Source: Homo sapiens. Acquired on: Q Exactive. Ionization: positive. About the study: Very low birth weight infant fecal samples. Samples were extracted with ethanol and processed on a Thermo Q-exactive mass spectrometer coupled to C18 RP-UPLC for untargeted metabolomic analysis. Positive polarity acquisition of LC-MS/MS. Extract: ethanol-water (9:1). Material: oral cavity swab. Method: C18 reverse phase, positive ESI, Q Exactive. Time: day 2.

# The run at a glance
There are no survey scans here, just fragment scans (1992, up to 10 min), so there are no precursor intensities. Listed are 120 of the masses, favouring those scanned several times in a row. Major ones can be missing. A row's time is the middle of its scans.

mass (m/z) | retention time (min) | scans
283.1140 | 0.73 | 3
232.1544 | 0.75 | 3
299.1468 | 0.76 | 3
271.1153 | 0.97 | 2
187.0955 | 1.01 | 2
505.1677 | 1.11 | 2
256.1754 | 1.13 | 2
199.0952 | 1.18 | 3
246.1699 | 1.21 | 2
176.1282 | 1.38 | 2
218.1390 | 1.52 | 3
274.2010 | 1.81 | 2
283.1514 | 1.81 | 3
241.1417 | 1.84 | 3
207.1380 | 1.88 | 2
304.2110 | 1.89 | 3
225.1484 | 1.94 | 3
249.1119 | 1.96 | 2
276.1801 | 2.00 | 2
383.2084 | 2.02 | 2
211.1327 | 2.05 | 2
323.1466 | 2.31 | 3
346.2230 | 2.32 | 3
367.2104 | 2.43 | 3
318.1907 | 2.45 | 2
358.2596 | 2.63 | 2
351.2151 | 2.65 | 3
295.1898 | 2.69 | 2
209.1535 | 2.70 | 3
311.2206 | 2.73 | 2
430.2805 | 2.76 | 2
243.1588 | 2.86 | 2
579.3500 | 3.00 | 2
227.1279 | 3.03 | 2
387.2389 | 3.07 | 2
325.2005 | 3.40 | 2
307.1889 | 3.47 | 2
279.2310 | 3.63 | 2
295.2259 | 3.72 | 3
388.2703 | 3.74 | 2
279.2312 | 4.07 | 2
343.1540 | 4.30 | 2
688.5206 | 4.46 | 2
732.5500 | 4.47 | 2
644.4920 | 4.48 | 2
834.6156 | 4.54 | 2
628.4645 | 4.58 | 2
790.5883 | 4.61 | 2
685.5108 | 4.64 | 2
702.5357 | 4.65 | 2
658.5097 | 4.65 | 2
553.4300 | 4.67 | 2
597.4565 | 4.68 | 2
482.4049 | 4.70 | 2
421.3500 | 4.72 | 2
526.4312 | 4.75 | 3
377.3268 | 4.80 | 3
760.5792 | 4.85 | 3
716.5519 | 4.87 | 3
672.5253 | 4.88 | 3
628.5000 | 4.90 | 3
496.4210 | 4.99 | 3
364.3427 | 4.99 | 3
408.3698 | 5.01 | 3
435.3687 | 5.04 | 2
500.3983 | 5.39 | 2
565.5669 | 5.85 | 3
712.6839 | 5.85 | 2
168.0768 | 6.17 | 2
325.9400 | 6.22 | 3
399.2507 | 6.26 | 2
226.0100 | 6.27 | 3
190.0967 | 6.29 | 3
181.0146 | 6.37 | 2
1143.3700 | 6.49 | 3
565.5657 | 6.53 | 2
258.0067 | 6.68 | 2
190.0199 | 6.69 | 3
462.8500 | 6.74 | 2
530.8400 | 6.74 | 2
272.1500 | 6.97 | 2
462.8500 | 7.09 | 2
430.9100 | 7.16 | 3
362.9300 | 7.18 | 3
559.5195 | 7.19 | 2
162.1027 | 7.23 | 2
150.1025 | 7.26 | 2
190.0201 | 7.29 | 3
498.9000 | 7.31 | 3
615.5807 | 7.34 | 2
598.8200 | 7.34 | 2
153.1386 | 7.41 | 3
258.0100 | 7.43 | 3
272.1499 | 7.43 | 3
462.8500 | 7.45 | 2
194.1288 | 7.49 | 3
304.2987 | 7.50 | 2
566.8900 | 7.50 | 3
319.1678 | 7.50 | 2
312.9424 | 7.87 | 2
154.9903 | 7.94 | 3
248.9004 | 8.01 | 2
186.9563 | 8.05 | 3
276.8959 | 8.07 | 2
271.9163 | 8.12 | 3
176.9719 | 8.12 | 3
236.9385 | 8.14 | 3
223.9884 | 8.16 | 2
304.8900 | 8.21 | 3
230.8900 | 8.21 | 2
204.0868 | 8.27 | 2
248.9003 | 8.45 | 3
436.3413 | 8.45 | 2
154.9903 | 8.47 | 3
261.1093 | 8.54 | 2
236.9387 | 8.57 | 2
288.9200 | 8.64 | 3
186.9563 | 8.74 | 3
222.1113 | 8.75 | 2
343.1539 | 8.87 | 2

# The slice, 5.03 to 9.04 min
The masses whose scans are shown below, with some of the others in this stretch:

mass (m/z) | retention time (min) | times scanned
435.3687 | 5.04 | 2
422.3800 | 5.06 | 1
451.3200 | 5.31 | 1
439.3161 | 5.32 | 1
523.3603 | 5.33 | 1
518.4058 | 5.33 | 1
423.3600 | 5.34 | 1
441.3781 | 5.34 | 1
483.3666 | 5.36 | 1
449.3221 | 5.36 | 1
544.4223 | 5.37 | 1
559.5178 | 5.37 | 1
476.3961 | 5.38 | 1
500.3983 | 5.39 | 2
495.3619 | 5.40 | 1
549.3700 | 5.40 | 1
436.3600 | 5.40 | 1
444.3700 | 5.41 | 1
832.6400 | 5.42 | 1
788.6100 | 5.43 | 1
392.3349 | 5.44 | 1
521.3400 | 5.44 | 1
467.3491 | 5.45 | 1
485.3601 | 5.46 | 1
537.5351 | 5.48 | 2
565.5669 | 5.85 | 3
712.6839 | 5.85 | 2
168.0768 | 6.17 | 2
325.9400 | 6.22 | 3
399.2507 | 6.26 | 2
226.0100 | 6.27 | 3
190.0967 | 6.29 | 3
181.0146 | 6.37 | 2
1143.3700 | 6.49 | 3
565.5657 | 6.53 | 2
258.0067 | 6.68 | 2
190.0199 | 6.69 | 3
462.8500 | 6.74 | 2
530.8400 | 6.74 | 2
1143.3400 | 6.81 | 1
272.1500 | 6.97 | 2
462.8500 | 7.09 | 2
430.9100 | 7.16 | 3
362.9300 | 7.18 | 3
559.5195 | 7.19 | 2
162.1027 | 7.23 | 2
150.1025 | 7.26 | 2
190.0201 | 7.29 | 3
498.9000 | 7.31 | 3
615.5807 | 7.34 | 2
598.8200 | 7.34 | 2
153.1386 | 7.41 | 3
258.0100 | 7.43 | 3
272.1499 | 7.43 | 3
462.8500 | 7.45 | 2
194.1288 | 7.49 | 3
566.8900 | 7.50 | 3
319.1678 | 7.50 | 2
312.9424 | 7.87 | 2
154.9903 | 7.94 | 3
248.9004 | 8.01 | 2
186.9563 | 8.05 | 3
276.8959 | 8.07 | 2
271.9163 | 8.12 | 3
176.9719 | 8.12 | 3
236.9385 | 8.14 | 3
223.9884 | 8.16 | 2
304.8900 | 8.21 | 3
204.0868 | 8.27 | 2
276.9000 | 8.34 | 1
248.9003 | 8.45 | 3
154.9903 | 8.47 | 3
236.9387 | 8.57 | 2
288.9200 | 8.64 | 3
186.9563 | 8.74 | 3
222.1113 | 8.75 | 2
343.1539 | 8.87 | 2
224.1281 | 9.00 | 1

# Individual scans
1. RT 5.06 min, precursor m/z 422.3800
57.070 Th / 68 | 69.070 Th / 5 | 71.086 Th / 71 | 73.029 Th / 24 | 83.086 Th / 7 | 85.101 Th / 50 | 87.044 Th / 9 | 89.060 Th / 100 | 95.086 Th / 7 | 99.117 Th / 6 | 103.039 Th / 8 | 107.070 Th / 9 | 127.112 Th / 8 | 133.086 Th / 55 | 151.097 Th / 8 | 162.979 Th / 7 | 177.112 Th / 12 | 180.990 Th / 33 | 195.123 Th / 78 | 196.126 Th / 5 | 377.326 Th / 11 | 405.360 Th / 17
[M+NH4]+ of C23H48O5; a weak lead is 2-[2-[2-(2-pentadecoxyethoxy)ethoxy]ethoxy]ethanol, CCCCCCCCCCCCCCCOCCOCCOCCOCCO or something close to it. Confidence 0.52. Class: Organooxygen compounds.
Fragment ions: 57.070 = C4H9+; 69.070 = C5H9+; 71.086 = C5H11+; 73.029 = C3H5O2+; 83.086 = C6H11+; 85.101 = C6H13+; 87.044 = C4H7O2+; 95.086 = C7H11+; 99.117 = C7H15+; 103.039 = C4H7O3+; 107.070 = C4H11O3+; 127.112 = C8H15O+; 151.097 = C6H15O4+; 195.123 = C8H19O5+; 377.326 = C21H45O5+ (C2H7N lost); 405.360 = C23H49O5+ (NH3 lost)

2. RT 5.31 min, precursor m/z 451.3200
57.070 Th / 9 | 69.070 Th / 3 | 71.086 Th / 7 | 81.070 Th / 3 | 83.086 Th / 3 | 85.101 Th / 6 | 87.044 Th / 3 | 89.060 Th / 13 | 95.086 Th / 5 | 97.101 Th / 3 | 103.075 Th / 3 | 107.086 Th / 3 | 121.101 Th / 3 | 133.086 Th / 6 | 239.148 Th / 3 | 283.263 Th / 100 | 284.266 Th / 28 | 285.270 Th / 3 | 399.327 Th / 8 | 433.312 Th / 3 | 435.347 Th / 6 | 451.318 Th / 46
Ion formula probably C25H46NaO5+. The selected precursor is its M+2 isotope peak. Confidence 0.58.

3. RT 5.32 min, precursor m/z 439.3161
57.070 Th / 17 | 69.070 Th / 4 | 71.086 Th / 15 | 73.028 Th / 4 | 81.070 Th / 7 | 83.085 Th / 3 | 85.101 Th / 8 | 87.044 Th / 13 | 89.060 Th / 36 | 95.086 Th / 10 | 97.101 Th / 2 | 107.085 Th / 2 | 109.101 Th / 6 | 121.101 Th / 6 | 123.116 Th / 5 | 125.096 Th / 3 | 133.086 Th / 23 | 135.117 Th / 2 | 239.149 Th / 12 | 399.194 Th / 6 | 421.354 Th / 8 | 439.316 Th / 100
Ion formula probably C27H44NaO3+. This ion alone may not settle the call. Confidence 0.58.
Fragment ions: 57.070 = C4H9+; 69.070 = C5H9+; 71.086 = C5H11+; 73.028 = C3H5O2+; 81.070 = C6H9+; 83.085 = C6H11+; 85.101 = C6H13+; 87.044 = C4H7O2+; 95.086 = C7H11+; 97.101 = C7H13+; 107.085 = C8H11+; 109.101 = C8H13+; 121.101 = C9H13+; 123.116 = C9H15+; 125.096 = C8H13O+; 135.117 = C10H15+; 439.316 = precursor

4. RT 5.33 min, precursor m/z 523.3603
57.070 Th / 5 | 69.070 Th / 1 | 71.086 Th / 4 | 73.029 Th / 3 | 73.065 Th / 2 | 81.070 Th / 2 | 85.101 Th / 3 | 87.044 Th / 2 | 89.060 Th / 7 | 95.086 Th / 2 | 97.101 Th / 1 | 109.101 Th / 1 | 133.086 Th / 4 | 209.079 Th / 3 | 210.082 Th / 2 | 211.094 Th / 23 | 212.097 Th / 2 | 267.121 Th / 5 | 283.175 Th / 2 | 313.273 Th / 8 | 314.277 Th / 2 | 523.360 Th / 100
Ion formula probably C28H52NaO7+.
Fragment ions: 57.070 = C4H9+; 69.070 = C5H9+; 71.086 = C5H11+; 73.029 = C3H5O2+; 73.065 = C4H9O+; 81.070 = C6H9+; 85.101 = C6H13+; 87.044 = C4H7O2+; 95.086 = C7H11+; 97.101 = C7H13+; 109.101 = C8H13+; 209.079 = C9H14NaO4+; 211.094 = C9H16NaO4+; 267.121 = C12H20NaO5+; 283.175 = C12H27O7+; 313.273 = C19H37O3+; 523.360 = precursor

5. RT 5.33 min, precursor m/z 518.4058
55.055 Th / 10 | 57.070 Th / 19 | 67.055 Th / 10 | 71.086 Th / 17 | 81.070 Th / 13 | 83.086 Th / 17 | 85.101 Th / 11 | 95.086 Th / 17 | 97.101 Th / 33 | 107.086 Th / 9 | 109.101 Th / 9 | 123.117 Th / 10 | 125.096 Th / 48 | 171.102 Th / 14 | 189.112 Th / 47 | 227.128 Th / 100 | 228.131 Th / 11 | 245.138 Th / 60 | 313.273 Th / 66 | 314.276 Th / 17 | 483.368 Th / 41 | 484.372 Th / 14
Ion formula probably C28H56NO7+.
Fragment ions: 55.055 = C4H7+; 57.070 = C4H9+; 67.055 = C5H7+; 71.086 = C5H11+; 81.070 = C6H9+; 83.086 = C6H11+; 85.101 = C6H13+; 95.086 = C7H11+; 97.101 = C7H13+; 107.086 = C8H11+; 109.101 = C8H13+; 123.117 = C9H15+; 125.096 = C8H13O+; 171.102 = C9H15O3+; 189.112 = C9H17O4+; 227.128 = C12H19O4+; 245.138 = C12H21O5+; 313.273 = C19H37O3+; 483.368 = C28H51O6+ (H2O + NH3 lost)

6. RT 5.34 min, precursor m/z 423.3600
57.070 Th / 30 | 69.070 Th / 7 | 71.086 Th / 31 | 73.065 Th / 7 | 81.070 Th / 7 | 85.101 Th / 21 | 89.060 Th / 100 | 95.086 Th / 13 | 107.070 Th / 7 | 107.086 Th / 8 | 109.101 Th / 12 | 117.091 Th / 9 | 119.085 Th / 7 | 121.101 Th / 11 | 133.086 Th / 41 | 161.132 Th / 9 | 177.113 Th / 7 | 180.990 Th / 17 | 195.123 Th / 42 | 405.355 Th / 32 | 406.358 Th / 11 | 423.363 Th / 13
Ion formula probably C30H47O+. This ion alone may not settle the call. Much of the strong signal is not assigned to this ion.

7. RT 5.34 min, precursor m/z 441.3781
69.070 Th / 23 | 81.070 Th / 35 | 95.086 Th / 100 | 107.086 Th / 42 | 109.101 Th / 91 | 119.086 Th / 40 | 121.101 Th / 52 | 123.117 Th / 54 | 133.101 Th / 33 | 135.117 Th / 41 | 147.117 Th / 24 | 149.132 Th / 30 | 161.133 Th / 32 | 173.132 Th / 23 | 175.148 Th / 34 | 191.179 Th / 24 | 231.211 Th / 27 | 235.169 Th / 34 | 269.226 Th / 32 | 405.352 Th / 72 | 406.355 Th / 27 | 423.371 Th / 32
By mass alone: 173.132 C13H17+, 161.133 C12H17+, 149.132 C11H17+, 147.117 C11H15+, 135.117 C10H15+, 133.101 C10H13+, 123.117 C9H15+, 121.101 C9H13+, 119.086 C9H11+, 109.101 C8H13+, 107.086 C8H11+, 95.086 C7H11+, 81.070 C6H9+, 69.070 C5H9+.

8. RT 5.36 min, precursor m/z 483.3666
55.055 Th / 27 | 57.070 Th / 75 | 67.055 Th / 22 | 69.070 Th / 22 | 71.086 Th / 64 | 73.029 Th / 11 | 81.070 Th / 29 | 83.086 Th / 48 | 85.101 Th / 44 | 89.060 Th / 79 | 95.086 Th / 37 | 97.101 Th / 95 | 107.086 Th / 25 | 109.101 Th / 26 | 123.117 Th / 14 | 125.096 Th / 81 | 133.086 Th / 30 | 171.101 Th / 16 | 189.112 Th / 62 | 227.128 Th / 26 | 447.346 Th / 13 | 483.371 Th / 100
Ion formula probably C28H51O6+. May be an in-source fragment. Confidence 0.90.
Fragment ions: 55.055 = C4H7+; 57.070 = C4H9+; 67.055 = C5H7+; 69.070 = C5H9+; 71.086 = C5H11+; 73.029 = C3H5O2+; 81.070 = C6H9+; 83.086 = C6H11+; 85.101 = C6H13+; 95.086 = C7H11+; 97.101 = C7H13+; 107.086 = C8H11+; 109.101 = C8H13+; 123.117 = C9H15+; 125.096 = C8H13O+; 171.101 = C9H15O3+; 189.112 = C9H17O4+; 227.128 = C12H19O4+; 447.346 = C28H47O4+ (2 H2O lost); 483.371 = precursor

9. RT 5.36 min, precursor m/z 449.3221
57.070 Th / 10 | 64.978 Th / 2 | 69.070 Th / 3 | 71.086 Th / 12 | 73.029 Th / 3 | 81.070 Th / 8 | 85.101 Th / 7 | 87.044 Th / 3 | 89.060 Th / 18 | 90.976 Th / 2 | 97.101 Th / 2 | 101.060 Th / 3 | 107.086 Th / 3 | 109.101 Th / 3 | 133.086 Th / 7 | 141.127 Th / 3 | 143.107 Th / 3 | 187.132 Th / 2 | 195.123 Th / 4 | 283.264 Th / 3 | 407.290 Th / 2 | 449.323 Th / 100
Ion formula probably C25H46NaO5+.
Fragment ions: 57.070 = C4H9+; 69.070 = C5H9+; 71.086 = C5H11+; 73.029 = C3H5O2+; 81.070 = C6H9+; 85.101 = C6H13+; 87.044 = C4H7O2+; 97.101 = C7H13+; 101.060 = C5H9O2+; 107.086 = C8H11+; 109.101 = C8H13+; 141.127 = C9H17O+; 143.107 = C8H15O2+; 187.132 = C10H19O3+; 195.123 = C8H19O5+; 283.264 = C18H35O2+; 449.323 = precursor

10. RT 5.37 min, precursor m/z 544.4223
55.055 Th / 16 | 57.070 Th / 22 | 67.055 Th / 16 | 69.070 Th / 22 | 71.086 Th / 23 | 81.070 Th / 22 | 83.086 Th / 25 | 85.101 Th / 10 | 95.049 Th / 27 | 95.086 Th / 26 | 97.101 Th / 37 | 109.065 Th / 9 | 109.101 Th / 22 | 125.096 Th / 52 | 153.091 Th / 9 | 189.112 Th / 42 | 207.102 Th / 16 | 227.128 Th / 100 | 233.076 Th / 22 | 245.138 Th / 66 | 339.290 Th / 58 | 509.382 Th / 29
Ion formula probably C30H58NO7+.
Fragment ions: 55.055 = C4H7+; 57.070 = C4H9+; 67.055 = C5H7+; 69.070 = C5H9+; 71.086 = C5H11+; 81.070 = C6H9+; 83.086 = C6H11+; 85.101 = C6H13+; 95.049 = C6H7O+; 95.086 = C7H11+; 97.101 = C7H13+; 109.065 = C7H9O+; 109.101 = C8H13+; 125.096 = C8H13O+; 153.091 = C9H13O2+; 189.112 = C9H17O4+; 207.102 = C12H15O3+; 227.128 = C12H19O4+; 245.138 = C12H21O5+; 339.290 = C21H39O3+; 509.382 = C30H53O6+ (H2O + NH3 lost)

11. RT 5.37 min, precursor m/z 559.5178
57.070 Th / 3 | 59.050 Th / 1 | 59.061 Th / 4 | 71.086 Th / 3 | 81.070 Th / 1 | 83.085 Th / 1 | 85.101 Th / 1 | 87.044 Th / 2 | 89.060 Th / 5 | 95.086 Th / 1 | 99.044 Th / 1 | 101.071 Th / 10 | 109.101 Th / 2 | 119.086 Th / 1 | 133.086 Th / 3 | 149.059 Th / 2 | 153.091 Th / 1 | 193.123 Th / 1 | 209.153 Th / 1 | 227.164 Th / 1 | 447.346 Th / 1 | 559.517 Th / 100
[M+Na]+ of C34H68N2O2; a weak lead is N-[2-(hexadecanoylamino)ethyl]hexadecanamide, CCCCCCCCCCCCCCCC(=O)NCCNC(=O)CCCCCCCCCCCCCCC or something close to it. Confidence 0.62. Class: Fatty Acyls. This ion alone may not settle the call.
Fragment ions: 57.070 = C4H9+; 59.050 = C3H7O+; 59.061 = C2H7N2+; 71.086 = C5H11+; 81.070 = C6H9+; 83.085 = C6H11+; 85.101 = C6H13+; 87.044 = C4H7O2+; 95.086 = C7H11+; 99.044 = C5H7O2+; 101.071 = C4H9N2O+; 109.101 = C8H13+; 119.086 = C9H11+; 153.091 = C9H13O2+; 193.123 = C12H17O2+; 209.153 = C13H21O2+; 559.517 = precursor

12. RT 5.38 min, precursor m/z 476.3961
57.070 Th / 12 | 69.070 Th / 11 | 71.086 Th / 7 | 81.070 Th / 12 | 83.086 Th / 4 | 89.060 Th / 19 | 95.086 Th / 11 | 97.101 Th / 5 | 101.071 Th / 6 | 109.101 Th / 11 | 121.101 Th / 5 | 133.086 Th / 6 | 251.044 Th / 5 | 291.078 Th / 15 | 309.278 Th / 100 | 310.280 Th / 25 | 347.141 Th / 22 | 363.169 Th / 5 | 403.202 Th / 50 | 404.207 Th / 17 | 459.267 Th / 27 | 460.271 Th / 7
The ion is C26H54NO6+. Much of the strong signal is not assigned to this ion.

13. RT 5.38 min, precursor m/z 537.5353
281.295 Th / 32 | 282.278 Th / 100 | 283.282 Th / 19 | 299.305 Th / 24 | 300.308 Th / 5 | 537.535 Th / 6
[M+H]+ of C34H68N2O2; a weak lead is N-[2-(hexadecanoylamino)ethyl]hexadecanamide, CCCCCCCCCCCCCCCC(=O)NCCNC(=O)CCCCCCCCCCCCCCC or something close to it. Confidence 0.68. Class: Fatty Acyls.
Fragment ions: 281.295 = C18H37N2+; 282.278 = C18H36NO+; 299.305 = C18H39N2O+; 537.535 = precursor

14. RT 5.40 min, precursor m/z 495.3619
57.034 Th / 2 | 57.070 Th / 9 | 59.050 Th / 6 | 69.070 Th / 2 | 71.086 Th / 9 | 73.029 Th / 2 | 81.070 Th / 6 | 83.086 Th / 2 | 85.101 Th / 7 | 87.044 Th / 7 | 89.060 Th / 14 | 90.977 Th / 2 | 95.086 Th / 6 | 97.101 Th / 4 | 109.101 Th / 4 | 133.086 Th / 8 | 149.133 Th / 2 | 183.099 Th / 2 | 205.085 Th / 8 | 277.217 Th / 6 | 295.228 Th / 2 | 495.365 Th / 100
Ion formula probably C27H52NaO6+. This ion alone may not settle the call. Confidence 0.54.
Fragment ions: 57.034 = C3H5O+; 57.070 = C4H9+; 59.050 = C3H7O+; 69.070 = C5H9+; 71.086 = C5H11+; 73.029 = C3H5O2+; 81.070 = C6H9+; 83.086 = C6H11+; 85.101 = C6H13+; 87.044 = C4H7O2+; 95.086 = C7H11+; 97.101 = C7H13+; 109.101 = C8H13+; 149.133 = C11H17+; 183.099 = C8H16NaO3+; 295.228 = C18H31O3+; 495.365 = precursor

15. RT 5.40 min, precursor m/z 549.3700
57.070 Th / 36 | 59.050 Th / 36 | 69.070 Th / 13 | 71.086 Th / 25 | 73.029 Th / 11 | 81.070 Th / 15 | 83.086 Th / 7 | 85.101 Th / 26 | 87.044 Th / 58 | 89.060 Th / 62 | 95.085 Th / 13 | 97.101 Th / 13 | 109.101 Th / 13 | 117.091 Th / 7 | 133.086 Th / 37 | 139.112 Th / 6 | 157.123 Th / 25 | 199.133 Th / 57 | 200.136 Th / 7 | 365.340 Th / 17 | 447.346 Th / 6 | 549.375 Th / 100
By mass alone: 109.101 C8H13+, 97.101 C7H13+, 95.085 C7H11+, 89.060 C4H9O2+, 87.044 C4H7O2+, 85.101 C6H13+, 83.086 C6H11+, 81.070 C6H9+, 73.029 C3H5O2+, 71.086 C5H11+, 69.070 C5H9+, 59.050 C3H7O+, 57.070 C4H9+. Often a marker: 89.060 (polyethylene glycol unit); isomers are possible.

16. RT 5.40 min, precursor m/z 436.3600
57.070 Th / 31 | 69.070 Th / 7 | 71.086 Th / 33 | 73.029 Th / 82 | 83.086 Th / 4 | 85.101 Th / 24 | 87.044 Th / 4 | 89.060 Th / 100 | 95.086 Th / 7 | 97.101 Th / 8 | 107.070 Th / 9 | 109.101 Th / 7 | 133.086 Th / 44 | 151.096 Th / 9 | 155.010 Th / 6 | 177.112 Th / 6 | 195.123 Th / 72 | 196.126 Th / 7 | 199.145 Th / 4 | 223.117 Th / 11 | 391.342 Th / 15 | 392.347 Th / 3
Likely formula C23H46O6 ([M+NH4]+, ion C23H50NO6+). Confidence 0.89. Class: Carboxylic acids and derivatives.
Fragment ions: 57.070 = C4H9+; 69.070 = C5H9+; 71.086 = C5H11+; 73.029 = C3H5O2+; 85.101 = C6H13+; 95.086 = C7H11+; 97.101 = C7H13+; 107.070 = C4H11O3+; 109.101 = C8H13+; 151.096 = C6H15O4+; 195.123 = C8H19O5+; 223.117 = C9H19O6+; 391.342 = C22H47O5+ (CH3NO lost)
Possible structures for C23H46O6 [M+NH4]+ (probability): 0.21 CCCCCCCCCCCCCCOCCOCCOCCOCCOC=O (in silico); 0.79 none of these

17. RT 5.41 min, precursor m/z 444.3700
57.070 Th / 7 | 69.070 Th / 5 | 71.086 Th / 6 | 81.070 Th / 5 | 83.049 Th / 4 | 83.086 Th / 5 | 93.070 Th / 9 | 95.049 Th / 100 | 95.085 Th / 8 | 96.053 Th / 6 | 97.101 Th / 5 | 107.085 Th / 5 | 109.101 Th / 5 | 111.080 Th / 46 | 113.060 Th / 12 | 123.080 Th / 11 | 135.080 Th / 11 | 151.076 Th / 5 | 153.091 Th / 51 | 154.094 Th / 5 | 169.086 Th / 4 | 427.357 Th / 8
Ion formula probably C25H50NO5+. Confidence 0.69.
Fragment ions: 57.070 = C4H9+; 69.070 = C5H9+; 71.086 = C5H11+; 81.070 = C6H9+; 83.049 = C5H7O+; 83.086 = C6H11+; 93.070 = C7H9+; 95.049 = C6H7O+; 95.085 = C7H11+; 97.101 = C7H13+; 107.085 = C8H11+; 109.101 = C8H13+; 111.080 = C7H11O+; 113.060 = C6H9O2+; 123.080 = C8H11O+; 135.080 = C9H11O+; 151.076 = C9H11O2+; 153.091 = C9H13O2+; 169.086 = C9H13O3+

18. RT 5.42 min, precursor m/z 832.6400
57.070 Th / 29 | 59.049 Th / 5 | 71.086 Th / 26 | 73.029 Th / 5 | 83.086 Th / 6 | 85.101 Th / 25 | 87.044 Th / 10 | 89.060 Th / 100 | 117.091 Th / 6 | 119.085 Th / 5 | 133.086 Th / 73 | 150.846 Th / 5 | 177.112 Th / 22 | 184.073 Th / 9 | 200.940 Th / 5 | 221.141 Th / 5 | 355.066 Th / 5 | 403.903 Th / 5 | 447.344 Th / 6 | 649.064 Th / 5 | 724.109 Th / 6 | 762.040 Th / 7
Likely formula C42H86O14 ([M+NH4]+, ion C42H90NO14+). Confidence 0.84. Class: Organooxygen compounds.
Fragment ions: 57.070 = C4H9+; 59.049 = C3H7O+; 71.086 = C5H11+; 73.029 = C3H5O2+; 83.086 = C6H11+; 85.101 = C6H13+; 87.044 = C4H7O2+; 89.060 = C4H9O2+; 117.091 = C6H13O2+; 119.085 = C9H11+; 133.086 = C6H13O3+; 177.112 = C8H17O4+; 447.344 = C28H47O4+
Possible structures for C42H86O14 [M+NH4]+ (probability): 0.46 CCCCCCCCCCCCCCCCOCCOCCOCCOCCOCCOCCOCCOCCOCCOCCOCCOCCOCCO; 0.54 none of these

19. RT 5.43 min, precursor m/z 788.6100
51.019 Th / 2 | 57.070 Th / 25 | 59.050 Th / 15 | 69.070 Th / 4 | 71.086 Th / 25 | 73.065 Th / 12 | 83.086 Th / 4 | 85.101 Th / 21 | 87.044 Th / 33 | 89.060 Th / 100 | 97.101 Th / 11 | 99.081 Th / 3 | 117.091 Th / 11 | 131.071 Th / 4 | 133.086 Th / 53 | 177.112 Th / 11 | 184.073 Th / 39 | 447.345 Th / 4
By mass alone: 97.101 C7H13+, 89.060 C4H9O2+, 87.044 C4H7O2+, 85.101 C6H13+, 71.086 C5H11+, 59.050 C3H7O+, 57.070 C4H9+. Often a marker: 89.060 (polyethylene glycol unit); isomers are possible.

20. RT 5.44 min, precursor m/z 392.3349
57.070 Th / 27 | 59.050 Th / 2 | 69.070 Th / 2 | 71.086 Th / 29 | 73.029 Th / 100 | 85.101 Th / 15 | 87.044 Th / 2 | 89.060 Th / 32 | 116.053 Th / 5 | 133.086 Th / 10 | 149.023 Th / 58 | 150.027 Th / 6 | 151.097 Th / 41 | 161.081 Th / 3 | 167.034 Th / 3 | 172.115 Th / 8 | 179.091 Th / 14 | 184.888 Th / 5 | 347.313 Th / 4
Likely formula C21H42O5 ([M+NH4]+, ion C21H46NO5+). Confidence 0.75.
Fragment ions: 57.070 = C4H9+; 71.086 = C5H11+; 73.029 = C3H5O2+; 85.101 = C6H13+; 151.097 = C6H15O4+; 179.091 = C7H15O5+; 347.313 = C20H43O4+ (CH3NO lost)
Possible structures for C21H42O5 [M+NH4]+ (probability): 0.17 CCCCCCCCCCCCCCOCCOCCOCCOC=O (in silico); 0.83 none of these

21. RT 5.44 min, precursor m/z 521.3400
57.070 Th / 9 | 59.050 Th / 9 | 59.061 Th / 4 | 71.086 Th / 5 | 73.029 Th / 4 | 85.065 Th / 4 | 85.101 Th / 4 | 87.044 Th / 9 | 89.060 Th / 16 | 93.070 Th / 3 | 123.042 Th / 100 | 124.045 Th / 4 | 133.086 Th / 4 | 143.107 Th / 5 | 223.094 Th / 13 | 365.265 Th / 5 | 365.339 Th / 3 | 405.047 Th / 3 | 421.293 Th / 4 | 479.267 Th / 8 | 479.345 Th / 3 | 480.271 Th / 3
By mass alone: 89.060 C4H9O2+, 87.044 C4H7O2+, 59.050 C3H7O+, 57.070 C4H9+. Often a marker: 89.060 (polyethylene glycol unit); isomers are possible.

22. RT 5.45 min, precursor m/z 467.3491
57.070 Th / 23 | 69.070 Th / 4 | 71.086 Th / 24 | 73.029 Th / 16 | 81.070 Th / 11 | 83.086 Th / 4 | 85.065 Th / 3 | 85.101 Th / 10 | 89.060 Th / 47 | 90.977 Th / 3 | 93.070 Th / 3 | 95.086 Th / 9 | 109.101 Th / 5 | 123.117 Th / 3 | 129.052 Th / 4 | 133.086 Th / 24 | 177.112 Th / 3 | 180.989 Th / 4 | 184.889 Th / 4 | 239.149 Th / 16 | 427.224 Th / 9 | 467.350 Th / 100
Likely formula C29H48O3 ([M+Na]+, ion C29H48NaO3+). Confidence 0.85. Class: Steroids and steroid derivatives. This ion alone may not settle the call.
Fragment ions: 57.070 = C4H9+; 69.070 = C5H9+; 71.086 = C5H11+; 73.029 = C3H5O2+; 81.070 = C6H9+; 83.086 = C6H11+; 85.065 = C5H9O+; 85.101 = C6H13+; 93.070 = C7H9+; 95.086 = C7H11+; 109.101 = C8H13+; 123.117 = C9H15+; 129.052 = C4H10NaO3+; 467.350 = precursor

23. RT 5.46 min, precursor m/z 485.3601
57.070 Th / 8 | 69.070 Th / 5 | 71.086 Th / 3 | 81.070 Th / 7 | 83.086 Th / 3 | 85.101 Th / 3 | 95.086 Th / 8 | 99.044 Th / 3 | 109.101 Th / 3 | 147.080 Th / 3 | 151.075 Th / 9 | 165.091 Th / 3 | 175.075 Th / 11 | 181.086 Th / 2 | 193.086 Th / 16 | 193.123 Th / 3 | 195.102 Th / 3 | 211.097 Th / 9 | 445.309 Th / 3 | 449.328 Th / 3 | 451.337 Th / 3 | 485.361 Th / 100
Ion formula probably C31H49O4+. A better scan would help confirm this. Confidence 0.59.
Fragment ions: 57.070 = C4H9+; 69.070 = C5H9+; 71.086 = C5H11+; 81.070 = C6H9+; 83.086 = C6H11+; 85.101 = C6H13+; 95.086 = C7H11+; 99.044 = C5H7O2+; 109.101 = C8H13+; 147.080 = C10H11O+; 151.075 = C9H11O2+; 165.091 = C10H13O2+; 175.075 = C11H11O2+; 181.086 = C10H13O3+; 193.086 = C11H13O3+; 193.123 = C12H17O2+; 195.102 = C11H15O3+; 211.097 = C11H15O4+; 485.361 = precursor

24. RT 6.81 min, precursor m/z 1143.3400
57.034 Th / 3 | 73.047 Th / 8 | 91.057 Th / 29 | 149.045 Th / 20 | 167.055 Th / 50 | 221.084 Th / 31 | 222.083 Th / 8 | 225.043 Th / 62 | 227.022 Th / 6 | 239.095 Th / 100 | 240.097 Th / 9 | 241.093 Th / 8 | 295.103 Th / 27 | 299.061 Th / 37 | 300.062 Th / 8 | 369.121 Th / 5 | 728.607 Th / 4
Likely siloxane background ion. Confidence 0.95.

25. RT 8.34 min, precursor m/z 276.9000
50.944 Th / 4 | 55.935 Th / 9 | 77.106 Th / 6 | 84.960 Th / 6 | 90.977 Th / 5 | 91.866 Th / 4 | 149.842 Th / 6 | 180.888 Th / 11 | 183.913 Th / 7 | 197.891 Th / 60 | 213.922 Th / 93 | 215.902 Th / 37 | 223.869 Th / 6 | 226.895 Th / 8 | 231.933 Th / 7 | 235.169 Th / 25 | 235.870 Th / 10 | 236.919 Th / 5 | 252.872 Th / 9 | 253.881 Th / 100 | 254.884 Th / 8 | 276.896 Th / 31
Likely inorganic or metal-containing ion. Confidence 0.80.

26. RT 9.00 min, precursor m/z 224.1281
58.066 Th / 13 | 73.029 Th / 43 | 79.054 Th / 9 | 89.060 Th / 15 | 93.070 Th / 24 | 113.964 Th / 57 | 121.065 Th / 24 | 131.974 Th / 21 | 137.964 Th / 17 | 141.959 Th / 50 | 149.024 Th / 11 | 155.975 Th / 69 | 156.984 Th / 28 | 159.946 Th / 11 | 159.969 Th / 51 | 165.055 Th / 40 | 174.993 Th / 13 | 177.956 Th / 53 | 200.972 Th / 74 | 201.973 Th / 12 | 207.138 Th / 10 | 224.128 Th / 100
The ion is C12H18NO3+. A better scan would help confirm this. Much of the strong signal is not assigned to this ion.

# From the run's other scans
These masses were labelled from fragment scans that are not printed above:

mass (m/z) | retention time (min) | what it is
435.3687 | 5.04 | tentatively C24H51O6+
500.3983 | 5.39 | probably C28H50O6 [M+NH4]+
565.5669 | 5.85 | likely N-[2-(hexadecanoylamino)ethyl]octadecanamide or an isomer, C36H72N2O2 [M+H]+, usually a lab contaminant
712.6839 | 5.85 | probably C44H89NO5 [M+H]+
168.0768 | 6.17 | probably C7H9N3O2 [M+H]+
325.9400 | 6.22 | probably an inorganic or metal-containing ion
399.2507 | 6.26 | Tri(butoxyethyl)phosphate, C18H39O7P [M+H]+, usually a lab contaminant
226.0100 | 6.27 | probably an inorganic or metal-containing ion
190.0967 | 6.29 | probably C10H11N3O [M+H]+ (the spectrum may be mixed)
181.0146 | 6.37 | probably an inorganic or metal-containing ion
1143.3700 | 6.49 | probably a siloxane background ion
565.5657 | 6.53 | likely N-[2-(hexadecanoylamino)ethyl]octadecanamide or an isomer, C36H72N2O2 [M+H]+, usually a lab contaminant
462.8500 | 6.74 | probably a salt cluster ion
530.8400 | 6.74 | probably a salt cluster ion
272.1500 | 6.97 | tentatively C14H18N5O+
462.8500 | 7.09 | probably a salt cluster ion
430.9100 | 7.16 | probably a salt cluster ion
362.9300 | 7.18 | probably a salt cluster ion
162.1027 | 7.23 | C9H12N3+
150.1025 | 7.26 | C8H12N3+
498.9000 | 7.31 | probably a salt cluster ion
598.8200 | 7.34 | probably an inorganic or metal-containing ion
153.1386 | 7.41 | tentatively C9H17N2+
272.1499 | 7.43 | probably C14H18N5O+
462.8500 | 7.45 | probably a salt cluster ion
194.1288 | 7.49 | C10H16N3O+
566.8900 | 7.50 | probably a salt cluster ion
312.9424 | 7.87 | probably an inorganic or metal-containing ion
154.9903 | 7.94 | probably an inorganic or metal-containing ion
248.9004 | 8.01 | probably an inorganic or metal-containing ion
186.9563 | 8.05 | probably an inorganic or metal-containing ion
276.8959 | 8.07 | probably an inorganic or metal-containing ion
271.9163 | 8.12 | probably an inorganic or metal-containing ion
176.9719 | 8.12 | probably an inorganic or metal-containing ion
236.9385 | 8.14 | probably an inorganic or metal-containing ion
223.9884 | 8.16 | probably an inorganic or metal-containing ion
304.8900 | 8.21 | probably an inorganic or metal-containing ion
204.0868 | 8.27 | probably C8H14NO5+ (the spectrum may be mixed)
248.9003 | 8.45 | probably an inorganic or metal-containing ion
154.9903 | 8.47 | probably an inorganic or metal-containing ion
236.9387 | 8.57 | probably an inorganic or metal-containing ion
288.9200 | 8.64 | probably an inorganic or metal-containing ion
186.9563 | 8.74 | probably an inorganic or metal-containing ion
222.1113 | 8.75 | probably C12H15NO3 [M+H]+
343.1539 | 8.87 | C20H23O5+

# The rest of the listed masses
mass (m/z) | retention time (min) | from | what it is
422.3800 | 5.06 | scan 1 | tentatively 2-[2-[2-(2-pentadecoxyethoxy)ethoxy]ethoxy]ethanol or an isomer, C23H48O5 [M+NH4]+, usually a lab contaminant
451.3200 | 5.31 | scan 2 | perhaps an isotope peak of C25H46NaO5+
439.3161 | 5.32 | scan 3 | tentatively C27H44NaO3+
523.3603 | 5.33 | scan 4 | tentatively C28H52NaO7+
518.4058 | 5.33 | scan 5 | tentatively C28H56NO7+
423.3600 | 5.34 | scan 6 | tentatively C30H47O+ (the spectrum may be mixed)
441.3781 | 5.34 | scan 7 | unassigned
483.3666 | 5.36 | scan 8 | tentatively C28H51O6+
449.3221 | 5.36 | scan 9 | tentatively C25H46NaO5+
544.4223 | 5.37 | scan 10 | tentatively C30H58NO7+
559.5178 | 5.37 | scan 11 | tentatively N-[2-(hexadecanoylamino)ethyl]hexadecanamide or an isomer, C34H68N2O2 [M+Na]+, usually a lab contaminant
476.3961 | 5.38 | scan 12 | probably C26H54NO6+ (the spectrum may be mixed)
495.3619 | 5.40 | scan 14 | tentatively C27H52NaO6+
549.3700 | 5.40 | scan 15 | unassigned
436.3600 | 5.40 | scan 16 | probably C23H46O6 [M+NH4]+
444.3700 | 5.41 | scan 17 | tentatively C25H50NO5+
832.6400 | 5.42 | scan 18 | probably C42H86O14 [M+NH4]+
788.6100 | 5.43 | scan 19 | unassigned
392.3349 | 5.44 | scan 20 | probably C21H42O5 [M+NH4]+
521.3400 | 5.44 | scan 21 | unassigned
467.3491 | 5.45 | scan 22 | probably C29H48O3 [M+Na]+
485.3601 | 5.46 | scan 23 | tentatively C31H49O4+
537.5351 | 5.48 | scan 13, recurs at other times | tentatively N-[2-(hexadecanoylamino)ethyl]hexadecanamide or an isomer, C34H68N2O2 [M+H]+, usually a lab contaminant (perhaps background, or a peak's tail)
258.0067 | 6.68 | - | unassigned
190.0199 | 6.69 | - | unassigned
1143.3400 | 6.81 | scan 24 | probably a siloxane background ion
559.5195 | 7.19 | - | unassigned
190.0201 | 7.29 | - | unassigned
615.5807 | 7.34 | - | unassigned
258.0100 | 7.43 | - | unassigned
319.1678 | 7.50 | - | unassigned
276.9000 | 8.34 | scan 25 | probably an inorganic or metal-containing ion
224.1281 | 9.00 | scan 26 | probably C12H18NO3+ (the spectrum may be mixed)